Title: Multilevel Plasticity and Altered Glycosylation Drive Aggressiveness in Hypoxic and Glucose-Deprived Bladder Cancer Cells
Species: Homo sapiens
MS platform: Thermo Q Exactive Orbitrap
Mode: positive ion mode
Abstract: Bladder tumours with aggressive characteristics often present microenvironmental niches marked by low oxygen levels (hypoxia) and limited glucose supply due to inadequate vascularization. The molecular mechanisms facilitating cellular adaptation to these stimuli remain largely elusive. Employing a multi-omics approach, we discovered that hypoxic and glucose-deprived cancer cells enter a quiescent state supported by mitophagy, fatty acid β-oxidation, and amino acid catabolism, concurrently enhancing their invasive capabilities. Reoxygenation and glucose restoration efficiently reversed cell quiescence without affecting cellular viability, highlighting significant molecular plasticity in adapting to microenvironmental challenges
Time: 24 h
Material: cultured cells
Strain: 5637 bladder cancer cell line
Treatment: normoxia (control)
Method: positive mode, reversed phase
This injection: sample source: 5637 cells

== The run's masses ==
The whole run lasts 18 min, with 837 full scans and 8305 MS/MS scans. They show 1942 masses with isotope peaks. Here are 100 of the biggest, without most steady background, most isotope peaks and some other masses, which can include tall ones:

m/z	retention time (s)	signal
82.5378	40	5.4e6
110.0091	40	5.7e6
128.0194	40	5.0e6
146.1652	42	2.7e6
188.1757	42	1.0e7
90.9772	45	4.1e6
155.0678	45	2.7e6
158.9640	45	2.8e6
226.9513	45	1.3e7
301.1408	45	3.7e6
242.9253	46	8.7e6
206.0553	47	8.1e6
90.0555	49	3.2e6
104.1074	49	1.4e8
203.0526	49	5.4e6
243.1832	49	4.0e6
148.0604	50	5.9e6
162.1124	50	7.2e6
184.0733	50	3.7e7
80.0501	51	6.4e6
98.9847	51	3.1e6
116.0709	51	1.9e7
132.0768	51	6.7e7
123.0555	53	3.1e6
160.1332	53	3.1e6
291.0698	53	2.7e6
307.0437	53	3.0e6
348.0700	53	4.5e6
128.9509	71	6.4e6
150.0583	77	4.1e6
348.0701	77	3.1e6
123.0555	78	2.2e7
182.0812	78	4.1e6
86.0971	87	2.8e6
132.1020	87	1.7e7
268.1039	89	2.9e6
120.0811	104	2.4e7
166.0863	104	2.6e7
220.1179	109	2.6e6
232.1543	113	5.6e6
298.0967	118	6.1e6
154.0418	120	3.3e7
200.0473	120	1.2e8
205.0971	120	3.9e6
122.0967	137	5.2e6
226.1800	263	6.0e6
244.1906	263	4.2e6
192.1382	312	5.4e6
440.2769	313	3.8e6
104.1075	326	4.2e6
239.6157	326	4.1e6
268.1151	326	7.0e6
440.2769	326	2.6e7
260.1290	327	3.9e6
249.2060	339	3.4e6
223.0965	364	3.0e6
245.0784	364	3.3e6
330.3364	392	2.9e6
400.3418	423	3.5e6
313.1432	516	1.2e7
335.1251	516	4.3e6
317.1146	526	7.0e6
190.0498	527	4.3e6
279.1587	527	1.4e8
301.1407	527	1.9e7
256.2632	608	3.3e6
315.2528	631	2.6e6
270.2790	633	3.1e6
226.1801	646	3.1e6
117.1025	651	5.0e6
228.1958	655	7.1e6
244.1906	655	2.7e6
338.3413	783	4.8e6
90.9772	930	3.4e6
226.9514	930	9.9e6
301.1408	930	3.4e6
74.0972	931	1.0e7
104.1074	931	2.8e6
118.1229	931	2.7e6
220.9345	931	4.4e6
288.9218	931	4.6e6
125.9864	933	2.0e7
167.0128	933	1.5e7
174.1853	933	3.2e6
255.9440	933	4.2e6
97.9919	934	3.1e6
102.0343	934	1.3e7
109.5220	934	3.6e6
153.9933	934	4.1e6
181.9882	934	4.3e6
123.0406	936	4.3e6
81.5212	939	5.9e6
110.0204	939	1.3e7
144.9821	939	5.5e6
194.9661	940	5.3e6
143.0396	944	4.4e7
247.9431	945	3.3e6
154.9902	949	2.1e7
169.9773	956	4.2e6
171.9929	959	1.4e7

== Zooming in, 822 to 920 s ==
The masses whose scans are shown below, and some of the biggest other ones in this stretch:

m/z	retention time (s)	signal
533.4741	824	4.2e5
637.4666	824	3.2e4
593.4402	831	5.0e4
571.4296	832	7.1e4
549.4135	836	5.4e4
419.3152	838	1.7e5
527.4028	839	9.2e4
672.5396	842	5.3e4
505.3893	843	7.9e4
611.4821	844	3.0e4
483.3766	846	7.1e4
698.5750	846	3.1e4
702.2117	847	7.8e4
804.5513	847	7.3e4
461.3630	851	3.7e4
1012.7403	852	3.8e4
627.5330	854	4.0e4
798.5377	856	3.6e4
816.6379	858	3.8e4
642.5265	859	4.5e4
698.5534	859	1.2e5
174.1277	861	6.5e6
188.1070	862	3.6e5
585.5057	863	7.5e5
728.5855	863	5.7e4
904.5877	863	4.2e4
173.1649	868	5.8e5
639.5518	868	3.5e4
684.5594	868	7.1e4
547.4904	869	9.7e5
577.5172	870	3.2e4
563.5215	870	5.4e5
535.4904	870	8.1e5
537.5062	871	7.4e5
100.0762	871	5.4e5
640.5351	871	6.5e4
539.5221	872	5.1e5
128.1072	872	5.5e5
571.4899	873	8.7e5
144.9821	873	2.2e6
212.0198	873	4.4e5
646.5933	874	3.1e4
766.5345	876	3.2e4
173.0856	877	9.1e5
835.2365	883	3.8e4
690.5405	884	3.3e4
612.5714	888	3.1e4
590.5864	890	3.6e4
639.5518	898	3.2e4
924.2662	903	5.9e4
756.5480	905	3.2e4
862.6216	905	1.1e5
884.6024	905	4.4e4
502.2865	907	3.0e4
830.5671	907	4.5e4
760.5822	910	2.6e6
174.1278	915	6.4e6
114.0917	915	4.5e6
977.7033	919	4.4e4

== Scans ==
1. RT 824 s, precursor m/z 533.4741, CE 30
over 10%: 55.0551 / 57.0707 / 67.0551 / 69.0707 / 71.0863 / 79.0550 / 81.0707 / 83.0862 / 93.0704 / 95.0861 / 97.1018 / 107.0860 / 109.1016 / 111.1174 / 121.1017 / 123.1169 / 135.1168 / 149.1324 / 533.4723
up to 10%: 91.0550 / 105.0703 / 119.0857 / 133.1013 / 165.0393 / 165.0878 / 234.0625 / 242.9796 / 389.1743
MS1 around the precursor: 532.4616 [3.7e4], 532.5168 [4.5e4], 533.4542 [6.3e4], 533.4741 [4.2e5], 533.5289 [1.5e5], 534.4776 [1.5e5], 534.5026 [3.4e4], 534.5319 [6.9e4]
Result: Best ion formula, uncertain: C33H66NaOS+. This ion alone may not settle the call. (p = 0.65).
Annotated peaks:
55.0551: C4H7+
57.0707: C4H9+
67.0551: C5H7+
69.0707: C5H9+
71.0863: C5H11+
79.0550: C6H7+
81.0707: C6H9+
83.0862: C6H11+
93.0704: C7H9+
95.0861: C7H11+
97.1018: C7H13+
107.0860: C8H11+
109.1016: C8H13+
111.1174: C8H15+
121.1017: C9H13+
123.1169: C9H15+
135.1168: C10H15+
149.1324: C11H17+
533.4723: precursor

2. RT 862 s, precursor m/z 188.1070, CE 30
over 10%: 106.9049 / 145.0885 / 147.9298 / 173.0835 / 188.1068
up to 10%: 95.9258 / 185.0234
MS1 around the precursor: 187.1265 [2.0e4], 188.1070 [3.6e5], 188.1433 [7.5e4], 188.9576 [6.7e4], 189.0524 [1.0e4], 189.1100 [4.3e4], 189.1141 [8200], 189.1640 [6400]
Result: Composition C12H14NO+; not identified further. (p = 0.96).
Annotated peaks:
145.0885: C10H11N+•
173.0835: C11H11NO+•
188.1068: precursor

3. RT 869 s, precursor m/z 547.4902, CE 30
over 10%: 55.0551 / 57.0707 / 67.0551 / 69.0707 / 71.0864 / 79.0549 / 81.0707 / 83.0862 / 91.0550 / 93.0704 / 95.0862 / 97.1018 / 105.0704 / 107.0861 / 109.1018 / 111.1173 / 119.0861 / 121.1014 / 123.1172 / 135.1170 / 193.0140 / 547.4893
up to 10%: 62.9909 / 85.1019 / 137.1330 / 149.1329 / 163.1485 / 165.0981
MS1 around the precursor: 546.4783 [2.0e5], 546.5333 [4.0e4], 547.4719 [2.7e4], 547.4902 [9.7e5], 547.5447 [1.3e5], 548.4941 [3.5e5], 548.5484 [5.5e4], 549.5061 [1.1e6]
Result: Candidate ion formulas, none certain: C36H67OS+, score 0.11. Fragments with one fitting formula: 163.1485 C12H19+, 149.1329 C11H17+, 137.1330 C10H17+, 135.1170 C10H15+, 123.1172 C9H15+, 121.1014 C9H13+, 119.0861 C9H11+, 111.1173 C8H15+, 109.1018 C8H13+, 107.0861 C8H11+, 105.0704 C8H9+, 97.1018 C7H13+, 95.0862 C7H11+, 93.0704 C7H9+, 91.0550 C7H7+, 85.1019 C6H13+, 83.0862 C6H11+, 81.0707 C6H9+, 79.0549 C6H7+, 71.0864 C5H11+, 69.0707 C5H9+, 67.0551 C5H7+, 57.0707 C4H9+, 55.0551 C4H7+.

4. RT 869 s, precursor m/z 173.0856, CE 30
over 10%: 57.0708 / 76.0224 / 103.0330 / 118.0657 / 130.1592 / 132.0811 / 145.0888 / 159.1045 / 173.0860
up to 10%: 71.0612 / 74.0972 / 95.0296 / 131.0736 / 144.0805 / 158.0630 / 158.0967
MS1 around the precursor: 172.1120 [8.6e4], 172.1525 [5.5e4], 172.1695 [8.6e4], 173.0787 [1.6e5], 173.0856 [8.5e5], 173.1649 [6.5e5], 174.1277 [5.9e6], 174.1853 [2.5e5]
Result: Best ion formula, uncertain: C6H13N4S+. The spectrum may be mixed.

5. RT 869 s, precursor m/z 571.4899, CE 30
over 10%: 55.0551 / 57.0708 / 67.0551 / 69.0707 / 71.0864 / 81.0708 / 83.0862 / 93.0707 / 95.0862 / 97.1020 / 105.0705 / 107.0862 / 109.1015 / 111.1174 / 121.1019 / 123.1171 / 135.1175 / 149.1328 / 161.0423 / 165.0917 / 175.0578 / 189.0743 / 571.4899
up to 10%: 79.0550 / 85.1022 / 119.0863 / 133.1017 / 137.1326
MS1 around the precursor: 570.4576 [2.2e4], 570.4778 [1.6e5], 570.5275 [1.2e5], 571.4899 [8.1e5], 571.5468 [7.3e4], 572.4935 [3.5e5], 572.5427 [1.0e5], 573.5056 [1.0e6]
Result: Fragments with one fitting formula: 149.1328 C11H17+, 137.1326 C10H17+, 135.1175 C10H15+, 133.1017 C10H13+, 123.1171 C9H15+, 121.1019 C9H13+, 119.0863 C9H11+, 111.1174 C8H15+, 109.1015 C8H13+, 107.0862 C8H11+, 105.0705 C8H9+, 97.1020 C7H13+, 95.0862 C7H11+, 93.0707 C7H9+, 83.0862 C6H11+, 81.0708 C6H9+, 79.0550 C6H7+, 71.0864 C5H11+, 69.0707 C5H9+, 67.0551 C5H7+, 57.0708 C4H9+, 55.0551 C4H7+.

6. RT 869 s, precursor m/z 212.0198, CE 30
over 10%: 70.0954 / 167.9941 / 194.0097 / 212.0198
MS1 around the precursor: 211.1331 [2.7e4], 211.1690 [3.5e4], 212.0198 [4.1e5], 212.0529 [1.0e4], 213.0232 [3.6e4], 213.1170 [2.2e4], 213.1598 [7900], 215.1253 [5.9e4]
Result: Ion C9H10NOS2+, likely [M+H]+ of C9H9NOS2; structure open. (p = 0.90).
Chance of each structure for C9H9NOS2 [M+H]+:
2-(1,3-benzothiazol-2-ylsulfanyl)ethanol, OCCSc1nc2ccccc2s1: 22%
none of these: 78%
Annotated peaks:
167.9941: C7H6NS2+
194.0097: C9H8NS2+
212.0198: precursor

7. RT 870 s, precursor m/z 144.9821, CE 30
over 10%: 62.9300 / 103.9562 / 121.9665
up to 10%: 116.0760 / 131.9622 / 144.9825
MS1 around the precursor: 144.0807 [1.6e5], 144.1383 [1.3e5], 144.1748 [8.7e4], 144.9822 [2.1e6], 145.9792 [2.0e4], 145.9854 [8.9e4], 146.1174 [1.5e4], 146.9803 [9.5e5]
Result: Reads as inorganic or metal-containing ion. (p = 0.80)

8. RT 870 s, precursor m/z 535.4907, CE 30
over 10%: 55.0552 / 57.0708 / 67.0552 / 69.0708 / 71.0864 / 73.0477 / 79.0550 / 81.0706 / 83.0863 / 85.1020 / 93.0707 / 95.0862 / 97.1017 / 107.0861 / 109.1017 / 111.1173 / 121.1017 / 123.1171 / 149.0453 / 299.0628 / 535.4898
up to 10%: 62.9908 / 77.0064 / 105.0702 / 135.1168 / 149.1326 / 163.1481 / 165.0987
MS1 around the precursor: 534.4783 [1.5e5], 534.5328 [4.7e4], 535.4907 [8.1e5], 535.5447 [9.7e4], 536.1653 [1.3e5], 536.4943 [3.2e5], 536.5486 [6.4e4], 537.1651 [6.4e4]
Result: Candidate ion formulas, none certain: C35H67OS+, score 0.25. Fragments with one fitting formula: 149.0453 C5H9O5+, 135.1168 C10H15+, 123.1171 C9H15+, 121.1017 C9H13+, 111.1173 C8H15+, 109.1017 C8H13+, 107.0861 C8H11+, 97.1017 C7H13+, 95.0862 C7H11+, 93.0707 C7H9+, 85.1020 C6H13+, 83.0863 C6H11+, 81.0706 C6H9+, 79.0550 C6H7+, 71.0864 C5H11+, 69.0708 C5H9+.

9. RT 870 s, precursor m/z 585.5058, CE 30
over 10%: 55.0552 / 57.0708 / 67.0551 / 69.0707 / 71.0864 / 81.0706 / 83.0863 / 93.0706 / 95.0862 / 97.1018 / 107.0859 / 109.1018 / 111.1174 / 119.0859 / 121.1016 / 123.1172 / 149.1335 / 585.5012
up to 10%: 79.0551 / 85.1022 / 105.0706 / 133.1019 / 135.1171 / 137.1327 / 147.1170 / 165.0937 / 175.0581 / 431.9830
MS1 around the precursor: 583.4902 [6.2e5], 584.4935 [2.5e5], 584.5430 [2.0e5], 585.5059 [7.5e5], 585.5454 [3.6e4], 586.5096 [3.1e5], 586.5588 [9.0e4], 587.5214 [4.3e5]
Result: Fragments with one fitting formula: 149.1335 C11H17+, 147.1170 C11H15+, 137.1327 C10H17+, 135.1171 C10H15+, 133.1019 C10H13+, 123.1172 C9H15+, 121.1016 C9H13+, 119.0859 C9H11+, 111.1174 C8H15+, 109.1018 C8H13+, 107.0859 C8H11+, 105.0706 C8H9+, 97.1018 C7H13+, 95.0862 C7H11+, 93.0706 C7H9+, 85.1022 C6H13+, 83.0863 C6H11+, 81.0706 C6H9+, 79.0551 C6H7+, 71.0864 C5H11+, 69.0707 C5H9+, 67.0551 C5H7+.

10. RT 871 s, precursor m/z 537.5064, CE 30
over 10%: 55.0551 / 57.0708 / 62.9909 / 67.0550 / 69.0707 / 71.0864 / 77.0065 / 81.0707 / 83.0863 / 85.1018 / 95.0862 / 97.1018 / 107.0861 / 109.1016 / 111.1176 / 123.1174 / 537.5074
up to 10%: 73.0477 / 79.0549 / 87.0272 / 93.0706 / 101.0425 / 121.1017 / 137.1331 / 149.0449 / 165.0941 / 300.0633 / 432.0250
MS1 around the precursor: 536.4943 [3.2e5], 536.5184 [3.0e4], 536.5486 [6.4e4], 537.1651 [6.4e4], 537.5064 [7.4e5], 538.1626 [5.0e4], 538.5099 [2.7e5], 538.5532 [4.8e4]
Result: Candidate ion formulas, none certain: C35H69OS+, score 0.28. Fragments with one fitting formula: 137.1331 C10H17+, 123.1174 C9H15+, 121.1017 C9H13+, 111.1176 C8H15+, 109.1016 C8H13+, 107.0861 C8H11+, 97.1018 C7H13+, 95.0862 C7H11+, 93.0706 C7H9+, 85.1018 C6H13+, 83.0863 C6H11+, 81.0707 C6H9+, 79.0549 C6H7+, 71.0864 C5H11+, 69.0707 C5H9+, 67.0550 C5H7+, 57.0708 C4H9+.

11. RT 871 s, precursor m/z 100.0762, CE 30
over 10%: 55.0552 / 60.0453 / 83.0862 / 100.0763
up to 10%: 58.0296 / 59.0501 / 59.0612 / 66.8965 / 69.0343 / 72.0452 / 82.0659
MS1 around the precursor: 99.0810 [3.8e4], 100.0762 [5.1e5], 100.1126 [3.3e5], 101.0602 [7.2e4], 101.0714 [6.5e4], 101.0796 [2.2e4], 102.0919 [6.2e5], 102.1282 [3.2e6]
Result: Best ion formula, uncertain: C5H10NO+. (p = 0.88).
Chance of each structure for C5H9NO [M+H]+:
alpha-Valerolactam, CCCC1NC1=O: 10%
none of these: 90%
Annotated peaks:
55.0552: C4H7+
58.0296: C2H4NO+
60.0453: C2H6NO+
69.0343: C4H5O+
72.0452: C3H6NO+
82.0659: C5H8N+
100.0763: precursor

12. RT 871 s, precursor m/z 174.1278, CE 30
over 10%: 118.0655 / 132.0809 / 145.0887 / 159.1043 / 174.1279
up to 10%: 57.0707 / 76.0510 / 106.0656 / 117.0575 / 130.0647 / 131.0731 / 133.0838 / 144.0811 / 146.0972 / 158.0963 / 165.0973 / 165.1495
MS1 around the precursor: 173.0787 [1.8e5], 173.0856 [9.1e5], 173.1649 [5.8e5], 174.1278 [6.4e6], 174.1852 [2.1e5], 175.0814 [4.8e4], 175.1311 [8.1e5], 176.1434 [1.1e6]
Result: Likely 2,2,4-Trimethyl-1,2-dihydroquinoline, CC1=CC(C)(C)Nc2ccccc21 (C12H15N, [M+H]+). (p = 0.88). Class: Quinolines and derivatives.
Chance of each structure for C12H15N [M+H]+:
2,2,4-Trimethyl-1,2-dihydroquinoline, CC1=CC(C)(C)Nc2ccccc21: 88%
none of these: 12%
Annotated peaks:
57.0707: C4H9+
106.0656: C7H8N+
118.0655: C8H8N+
132.0809: C9H10N+
144.0811: C10H10N+
145.0887: C10H11N+•
158.0963: C11H12N+
159.1043: C11H13N+•
174.1279: precursor

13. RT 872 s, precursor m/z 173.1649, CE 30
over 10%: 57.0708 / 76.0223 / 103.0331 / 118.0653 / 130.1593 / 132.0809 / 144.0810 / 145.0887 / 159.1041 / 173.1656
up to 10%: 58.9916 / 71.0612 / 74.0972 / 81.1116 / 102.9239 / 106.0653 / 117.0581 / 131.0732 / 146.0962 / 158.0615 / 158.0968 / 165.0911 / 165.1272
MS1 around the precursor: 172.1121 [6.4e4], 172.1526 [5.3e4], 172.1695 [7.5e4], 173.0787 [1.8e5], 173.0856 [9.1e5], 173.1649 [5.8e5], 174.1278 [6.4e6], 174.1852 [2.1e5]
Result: Best ion formula, uncertain: C9H21N2O+. This spectrum alone may not be enough to confirm it. Some main peaks are unassigned, so the spectrum may be mixed. The spectrum may be mixed.

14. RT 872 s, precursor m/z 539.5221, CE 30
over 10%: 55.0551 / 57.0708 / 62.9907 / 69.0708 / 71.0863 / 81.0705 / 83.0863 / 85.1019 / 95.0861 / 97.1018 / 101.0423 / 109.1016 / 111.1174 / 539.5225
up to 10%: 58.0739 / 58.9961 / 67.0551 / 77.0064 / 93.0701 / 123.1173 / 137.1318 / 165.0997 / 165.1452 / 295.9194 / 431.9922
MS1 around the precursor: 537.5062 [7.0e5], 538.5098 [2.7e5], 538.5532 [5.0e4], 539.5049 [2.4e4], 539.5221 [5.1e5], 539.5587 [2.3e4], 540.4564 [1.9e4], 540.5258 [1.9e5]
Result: Fragments with one fitting formula: 123.1173 C9H15+, 111.1174 C8H15+, 109.1016 C8H13+, 97.1018 C7H13+, 95.0861 C7H11+, 85.1019 C6H13+, 83.0863 C6H11+, 81.0705 C6H9+, 71.0863 C5H11+, 69.0708 C5H9+, 67.0551 C5H7+.

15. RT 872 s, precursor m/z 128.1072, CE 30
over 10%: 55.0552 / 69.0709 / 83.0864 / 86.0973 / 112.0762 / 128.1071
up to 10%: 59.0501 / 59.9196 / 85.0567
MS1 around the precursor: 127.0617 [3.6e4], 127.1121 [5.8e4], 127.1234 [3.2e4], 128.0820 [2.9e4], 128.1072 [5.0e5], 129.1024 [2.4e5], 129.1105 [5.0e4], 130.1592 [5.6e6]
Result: Tentatively N-Cyclohexylformamide, O=CNC1CCCCC1 (C7H13NO, [M+H]+). (p = 0.54).
Chance of each structure for C7H13NO [M+H]+:
N-Cyclohexylformamide, O=CNC1CCCCC1: 54%
Cyclohexanecarboxamide, NC(=O)C1CCCCC1: 4%
none of these: 42%
Annotated peaks:
55.0552: C4H7+
59.0501: C3H7O+
69.0709: C5H9+
83.0864: C6H11+
86.0973: C5H12N+
112.0762: C6H10NO+
128.1071: precursor

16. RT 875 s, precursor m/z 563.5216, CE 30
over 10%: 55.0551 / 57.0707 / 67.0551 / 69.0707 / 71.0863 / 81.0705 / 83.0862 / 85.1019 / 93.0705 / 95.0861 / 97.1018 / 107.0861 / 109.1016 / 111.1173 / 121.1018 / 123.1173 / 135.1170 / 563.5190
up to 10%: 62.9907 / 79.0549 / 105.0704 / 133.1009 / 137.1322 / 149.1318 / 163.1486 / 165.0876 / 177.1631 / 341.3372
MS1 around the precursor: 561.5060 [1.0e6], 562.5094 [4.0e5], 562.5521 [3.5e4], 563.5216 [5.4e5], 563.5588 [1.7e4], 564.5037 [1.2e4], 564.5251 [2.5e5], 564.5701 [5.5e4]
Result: Formula only (level 4): C37H70OS, [M+H]+.
Annotated peaks:
55.0551: C4H7+
57.0707: C4H9+
62.9907: CH3OS+
67.0551: C5H7+
69.0707: C5H9+
71.0863: C5H11+
79.0549: C6H7+
81.0705: C6H9+
83.0862: C6H11+
85.1019: C6H13+
93.0705: C7H9+
95.0861: C7H11+
97.1018: C7H13+
105.0704: C8H9+
107.0861: C8H11+
109.1016: C8H13+
111.1173: C8H15+
121.1018: C9H13+
123.1173: C9H15+
133.1009: C10H13+
135.1170: C10H15+
137.1322: C10H17+
163.1486: C12H19+
563.5190: precursor

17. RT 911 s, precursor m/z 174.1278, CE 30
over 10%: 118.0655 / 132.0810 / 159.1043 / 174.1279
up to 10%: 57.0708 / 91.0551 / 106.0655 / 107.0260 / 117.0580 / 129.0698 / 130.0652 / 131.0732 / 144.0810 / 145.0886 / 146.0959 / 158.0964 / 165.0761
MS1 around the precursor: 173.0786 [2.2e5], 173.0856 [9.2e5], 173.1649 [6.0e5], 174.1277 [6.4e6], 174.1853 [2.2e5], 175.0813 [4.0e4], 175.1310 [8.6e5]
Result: C12H15N, seen as [M+H]+. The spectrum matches 2,2,4-Trimethyl-1,2-dihydroquinoline, CC1=CC(C)(C)Nc2ccccc21 (MSI level 2).
Annotated peaks:
118.0655: C8H8N+
132.0810: C9H10N+
144.0810: C10H10N+
145.0886: C10H11N+•
158.0964: C11H12N+
159.1043: C11H13N+•
174.1279: precursor

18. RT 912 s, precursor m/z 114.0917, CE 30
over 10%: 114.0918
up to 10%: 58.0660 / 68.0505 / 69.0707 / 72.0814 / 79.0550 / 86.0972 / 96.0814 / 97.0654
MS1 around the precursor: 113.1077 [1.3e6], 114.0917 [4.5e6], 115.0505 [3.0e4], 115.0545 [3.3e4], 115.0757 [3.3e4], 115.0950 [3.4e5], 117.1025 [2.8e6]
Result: Composition C6H12NO+; not identified further. (p = 1.00).
Annotated peaks:
58.0660: C3H8N+
68.0505: C4H6N+
69.0707: C5H9+
72.0814: C4H10N+
79.0550: C6H7+
86.0972: C5H12N+
96.0814: C6H10N+
97.0654: C6H9O+
114.0918: precursor

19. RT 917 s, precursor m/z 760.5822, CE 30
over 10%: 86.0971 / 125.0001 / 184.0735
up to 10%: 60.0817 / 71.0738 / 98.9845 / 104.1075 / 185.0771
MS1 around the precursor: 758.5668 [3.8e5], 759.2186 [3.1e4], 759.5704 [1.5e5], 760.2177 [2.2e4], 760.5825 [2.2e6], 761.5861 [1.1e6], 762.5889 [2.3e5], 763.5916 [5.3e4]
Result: Fragments are those of a phosphatidylcholine. Mass fits PC 34:1, C42H82NO8P, as [M+H]+.
Annotated peaks:
60.0817: C3H10N+
86.0971: C5H12N+
125.0001: C2H6O4P+
184.0735: C5H15NO4P+

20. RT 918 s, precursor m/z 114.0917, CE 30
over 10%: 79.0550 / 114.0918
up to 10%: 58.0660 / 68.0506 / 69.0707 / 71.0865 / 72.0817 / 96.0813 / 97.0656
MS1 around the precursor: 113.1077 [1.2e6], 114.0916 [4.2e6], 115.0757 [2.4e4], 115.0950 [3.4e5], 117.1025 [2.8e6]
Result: Composition C6H12NO+; not identified further. (p = 1.00).
Annotated peaks:
58.0660: C3H8N+
68.0506: C4H6N+
69.0707: C5H9+
71.0865: C5H11+
72.0817: C4H10N+
79.0550: C6H7+
96.0813: C6H10N+
97.0656: C6H9O+
114.0918: precursor

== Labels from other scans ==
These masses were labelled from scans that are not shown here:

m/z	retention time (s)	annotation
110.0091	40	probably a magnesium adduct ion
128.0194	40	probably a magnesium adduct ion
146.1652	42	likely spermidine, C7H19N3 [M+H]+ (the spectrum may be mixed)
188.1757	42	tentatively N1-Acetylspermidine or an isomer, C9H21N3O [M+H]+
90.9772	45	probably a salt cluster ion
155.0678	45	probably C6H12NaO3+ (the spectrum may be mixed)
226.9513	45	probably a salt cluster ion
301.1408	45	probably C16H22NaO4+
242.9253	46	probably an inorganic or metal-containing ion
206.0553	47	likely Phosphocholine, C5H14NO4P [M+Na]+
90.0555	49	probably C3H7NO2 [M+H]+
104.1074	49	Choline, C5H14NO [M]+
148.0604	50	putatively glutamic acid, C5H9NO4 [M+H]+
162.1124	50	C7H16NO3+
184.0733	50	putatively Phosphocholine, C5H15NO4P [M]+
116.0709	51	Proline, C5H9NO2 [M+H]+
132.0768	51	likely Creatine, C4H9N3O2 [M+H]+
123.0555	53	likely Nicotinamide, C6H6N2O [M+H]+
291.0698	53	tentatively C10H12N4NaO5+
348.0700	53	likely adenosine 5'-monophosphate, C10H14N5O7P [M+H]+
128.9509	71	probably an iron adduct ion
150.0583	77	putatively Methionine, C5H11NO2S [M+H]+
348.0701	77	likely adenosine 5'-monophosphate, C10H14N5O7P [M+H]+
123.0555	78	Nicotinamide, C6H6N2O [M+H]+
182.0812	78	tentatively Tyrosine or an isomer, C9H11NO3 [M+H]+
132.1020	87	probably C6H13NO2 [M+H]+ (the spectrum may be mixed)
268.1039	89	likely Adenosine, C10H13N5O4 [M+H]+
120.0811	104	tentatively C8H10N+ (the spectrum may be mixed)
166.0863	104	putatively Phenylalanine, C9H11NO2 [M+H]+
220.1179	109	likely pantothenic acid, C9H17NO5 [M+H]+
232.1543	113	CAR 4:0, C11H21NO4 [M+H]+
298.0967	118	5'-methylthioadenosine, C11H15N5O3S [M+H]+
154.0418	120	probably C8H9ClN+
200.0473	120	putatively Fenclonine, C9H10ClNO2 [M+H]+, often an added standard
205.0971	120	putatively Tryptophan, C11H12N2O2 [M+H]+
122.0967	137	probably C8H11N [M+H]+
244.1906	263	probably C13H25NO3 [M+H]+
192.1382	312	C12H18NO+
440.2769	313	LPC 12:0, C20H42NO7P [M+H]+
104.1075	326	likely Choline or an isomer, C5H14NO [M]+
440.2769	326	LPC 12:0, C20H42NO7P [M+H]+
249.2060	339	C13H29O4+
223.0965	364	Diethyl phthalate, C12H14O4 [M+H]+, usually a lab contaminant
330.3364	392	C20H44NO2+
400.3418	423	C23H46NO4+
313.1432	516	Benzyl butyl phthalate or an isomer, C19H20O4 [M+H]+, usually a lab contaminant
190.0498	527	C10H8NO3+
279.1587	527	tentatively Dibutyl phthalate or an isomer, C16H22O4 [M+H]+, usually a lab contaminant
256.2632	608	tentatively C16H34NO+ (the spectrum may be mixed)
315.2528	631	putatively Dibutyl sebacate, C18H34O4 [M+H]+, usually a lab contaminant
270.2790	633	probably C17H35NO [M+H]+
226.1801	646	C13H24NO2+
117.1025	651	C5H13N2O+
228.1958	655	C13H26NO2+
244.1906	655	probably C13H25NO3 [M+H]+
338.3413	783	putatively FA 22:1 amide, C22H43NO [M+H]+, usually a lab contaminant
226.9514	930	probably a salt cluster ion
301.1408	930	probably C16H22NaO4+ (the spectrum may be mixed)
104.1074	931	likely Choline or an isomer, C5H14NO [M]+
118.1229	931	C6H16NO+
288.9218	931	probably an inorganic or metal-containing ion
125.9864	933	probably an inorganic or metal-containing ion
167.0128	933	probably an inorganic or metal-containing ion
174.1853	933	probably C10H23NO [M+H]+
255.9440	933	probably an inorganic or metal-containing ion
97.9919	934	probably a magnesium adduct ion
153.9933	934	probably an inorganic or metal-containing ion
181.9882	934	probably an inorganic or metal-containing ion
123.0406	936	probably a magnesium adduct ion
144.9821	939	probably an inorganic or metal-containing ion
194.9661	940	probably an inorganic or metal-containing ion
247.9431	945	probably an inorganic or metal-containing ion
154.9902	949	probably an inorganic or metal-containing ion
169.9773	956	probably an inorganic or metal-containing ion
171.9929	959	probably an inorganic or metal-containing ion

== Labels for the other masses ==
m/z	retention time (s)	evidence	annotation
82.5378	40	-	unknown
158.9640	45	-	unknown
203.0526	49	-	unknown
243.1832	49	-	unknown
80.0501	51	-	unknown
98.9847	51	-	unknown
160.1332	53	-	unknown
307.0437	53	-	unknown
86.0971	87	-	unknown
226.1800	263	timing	probably [M+H-H2O]+ of the molecule that gives 244.1906 (C13H25NO3)
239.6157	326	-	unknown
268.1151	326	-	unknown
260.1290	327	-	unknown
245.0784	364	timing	probably [M+Na]+ of the molecule that gives 223.0965 (Diethyl phthalate), usually a lab contaminant
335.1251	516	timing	probably [M+Na]+ of the molecule that gives 313.1432 (Benzyl butyl phthalate or an isomer), usually a lab contaminant
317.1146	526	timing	probably [M+K]+ of the molecule that gives 279.1587 (tentatively Dibutyl phthalate or an isomer), usually a lab contaminant
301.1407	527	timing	probably [M+Na]+ of the molecule that gives 279.1587 (tentatively Dibutyl phthalate or an isomer), usually a lab contaminant
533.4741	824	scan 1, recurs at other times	tentatively C33H66NaOS+ (perhaps background, or a peak's tail)
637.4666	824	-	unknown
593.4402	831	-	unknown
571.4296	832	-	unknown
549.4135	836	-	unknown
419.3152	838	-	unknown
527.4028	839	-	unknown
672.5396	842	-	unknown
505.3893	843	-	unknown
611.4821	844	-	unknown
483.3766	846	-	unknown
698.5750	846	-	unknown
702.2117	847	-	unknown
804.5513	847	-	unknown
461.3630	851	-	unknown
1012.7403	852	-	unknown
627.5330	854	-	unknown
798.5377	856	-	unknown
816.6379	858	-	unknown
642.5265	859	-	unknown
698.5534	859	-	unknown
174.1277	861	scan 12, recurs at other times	likely 2,2,4-Trimethyl-1,2-dihydroquinoline, C12H15N [M+H]+, usually a lab contaminant (perhaps background, or a peak's tail)
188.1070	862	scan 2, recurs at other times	C12H14NO+ (perhaps background, or a peak's tail)
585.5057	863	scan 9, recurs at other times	unknown (perhaps background, or a peak's tail)
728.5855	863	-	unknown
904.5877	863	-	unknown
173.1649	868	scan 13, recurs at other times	tentatively C9H21N2O+ (the spectrum may be mixed) (perhaps background, or a peak's tail)
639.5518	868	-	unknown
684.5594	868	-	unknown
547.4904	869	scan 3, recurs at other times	unknown (perhaps background, or a peak's tail)
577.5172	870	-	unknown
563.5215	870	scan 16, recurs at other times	probably C37H70OS [M+H]+ (perhaps background, or a peak's tail)
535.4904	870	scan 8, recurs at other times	unknown (perhaps background, or a peak's tail)
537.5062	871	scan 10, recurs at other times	unknown (perhaps background, or a peak's tail)
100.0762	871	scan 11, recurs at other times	tentatively C5H10NO+ (perhaps background, or a peak's tail)
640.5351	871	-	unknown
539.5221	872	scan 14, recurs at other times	unknown (perhaps background, or a peak's tail)
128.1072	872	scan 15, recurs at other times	tentatively N-Cyclohexylformamide, C7H13NO [M+H]+ (perhaps background, or a peak's tail)
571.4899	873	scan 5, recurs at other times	unknown (perhaps background, or a peak's tail)
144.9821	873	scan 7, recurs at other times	probably an inorganic or metal-containing ion (perhaps background, or a peak's tail)
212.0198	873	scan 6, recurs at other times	probably C9H9NOS2 [M+H]+ (perhaps background, or a peak's tail)
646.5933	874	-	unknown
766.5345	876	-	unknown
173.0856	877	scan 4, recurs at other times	tentatively C6H13N4S+ (the spectrum may be mixed) (perhaps background, or a peak's tail)
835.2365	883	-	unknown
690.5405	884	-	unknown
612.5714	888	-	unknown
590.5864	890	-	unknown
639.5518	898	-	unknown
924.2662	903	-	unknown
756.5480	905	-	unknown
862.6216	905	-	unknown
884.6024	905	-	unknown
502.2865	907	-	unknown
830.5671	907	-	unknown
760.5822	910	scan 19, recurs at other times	PC 34:1, C42H82NO8P [M+H]+ (perhaps background, or a peak's tail)
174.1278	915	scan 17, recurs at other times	putatively 2,2,4-Trimethyl-1,2-dihydroquinoline, C12H15N [M+H]+, usually a lab contaminant (perhaps background, or a peak's tail)
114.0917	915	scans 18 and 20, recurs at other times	C6H12NO+ (perhaps background, or a peak's tail)
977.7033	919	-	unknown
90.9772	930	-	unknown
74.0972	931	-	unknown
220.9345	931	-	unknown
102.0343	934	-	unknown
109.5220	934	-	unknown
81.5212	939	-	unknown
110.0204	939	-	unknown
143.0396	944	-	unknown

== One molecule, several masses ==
- At 263 s, 2 masses probably come from one molecule, C13H25NO3: 244.1906 [M+H]+ and 226.1800 [M+H-H2O]+.
- At 364 s, 2 masses probably come from one molecule, Diethyl phthalate (C12H14O4), usually a lab contaminant: 223.0965 [M+H]+ and 245.0784 [M+Na]+.
- At 516 s, 2 masses probably come from one molecule, Benzyl butyl phthalate or an isomer (C19H20O4), usually a lab contaminant: 313.1432 [M+H]+ and 335.1251 [M+Na]+.
- At 527 s, 3 masses probably come from one molecule, tentatively Dibutyl phthalate or an isomer (C16H22O4), usually a lab contaminant: 279.1587 [M+H]+, 301.1407 [M+Na]+ and 317.1146 [M+K]+.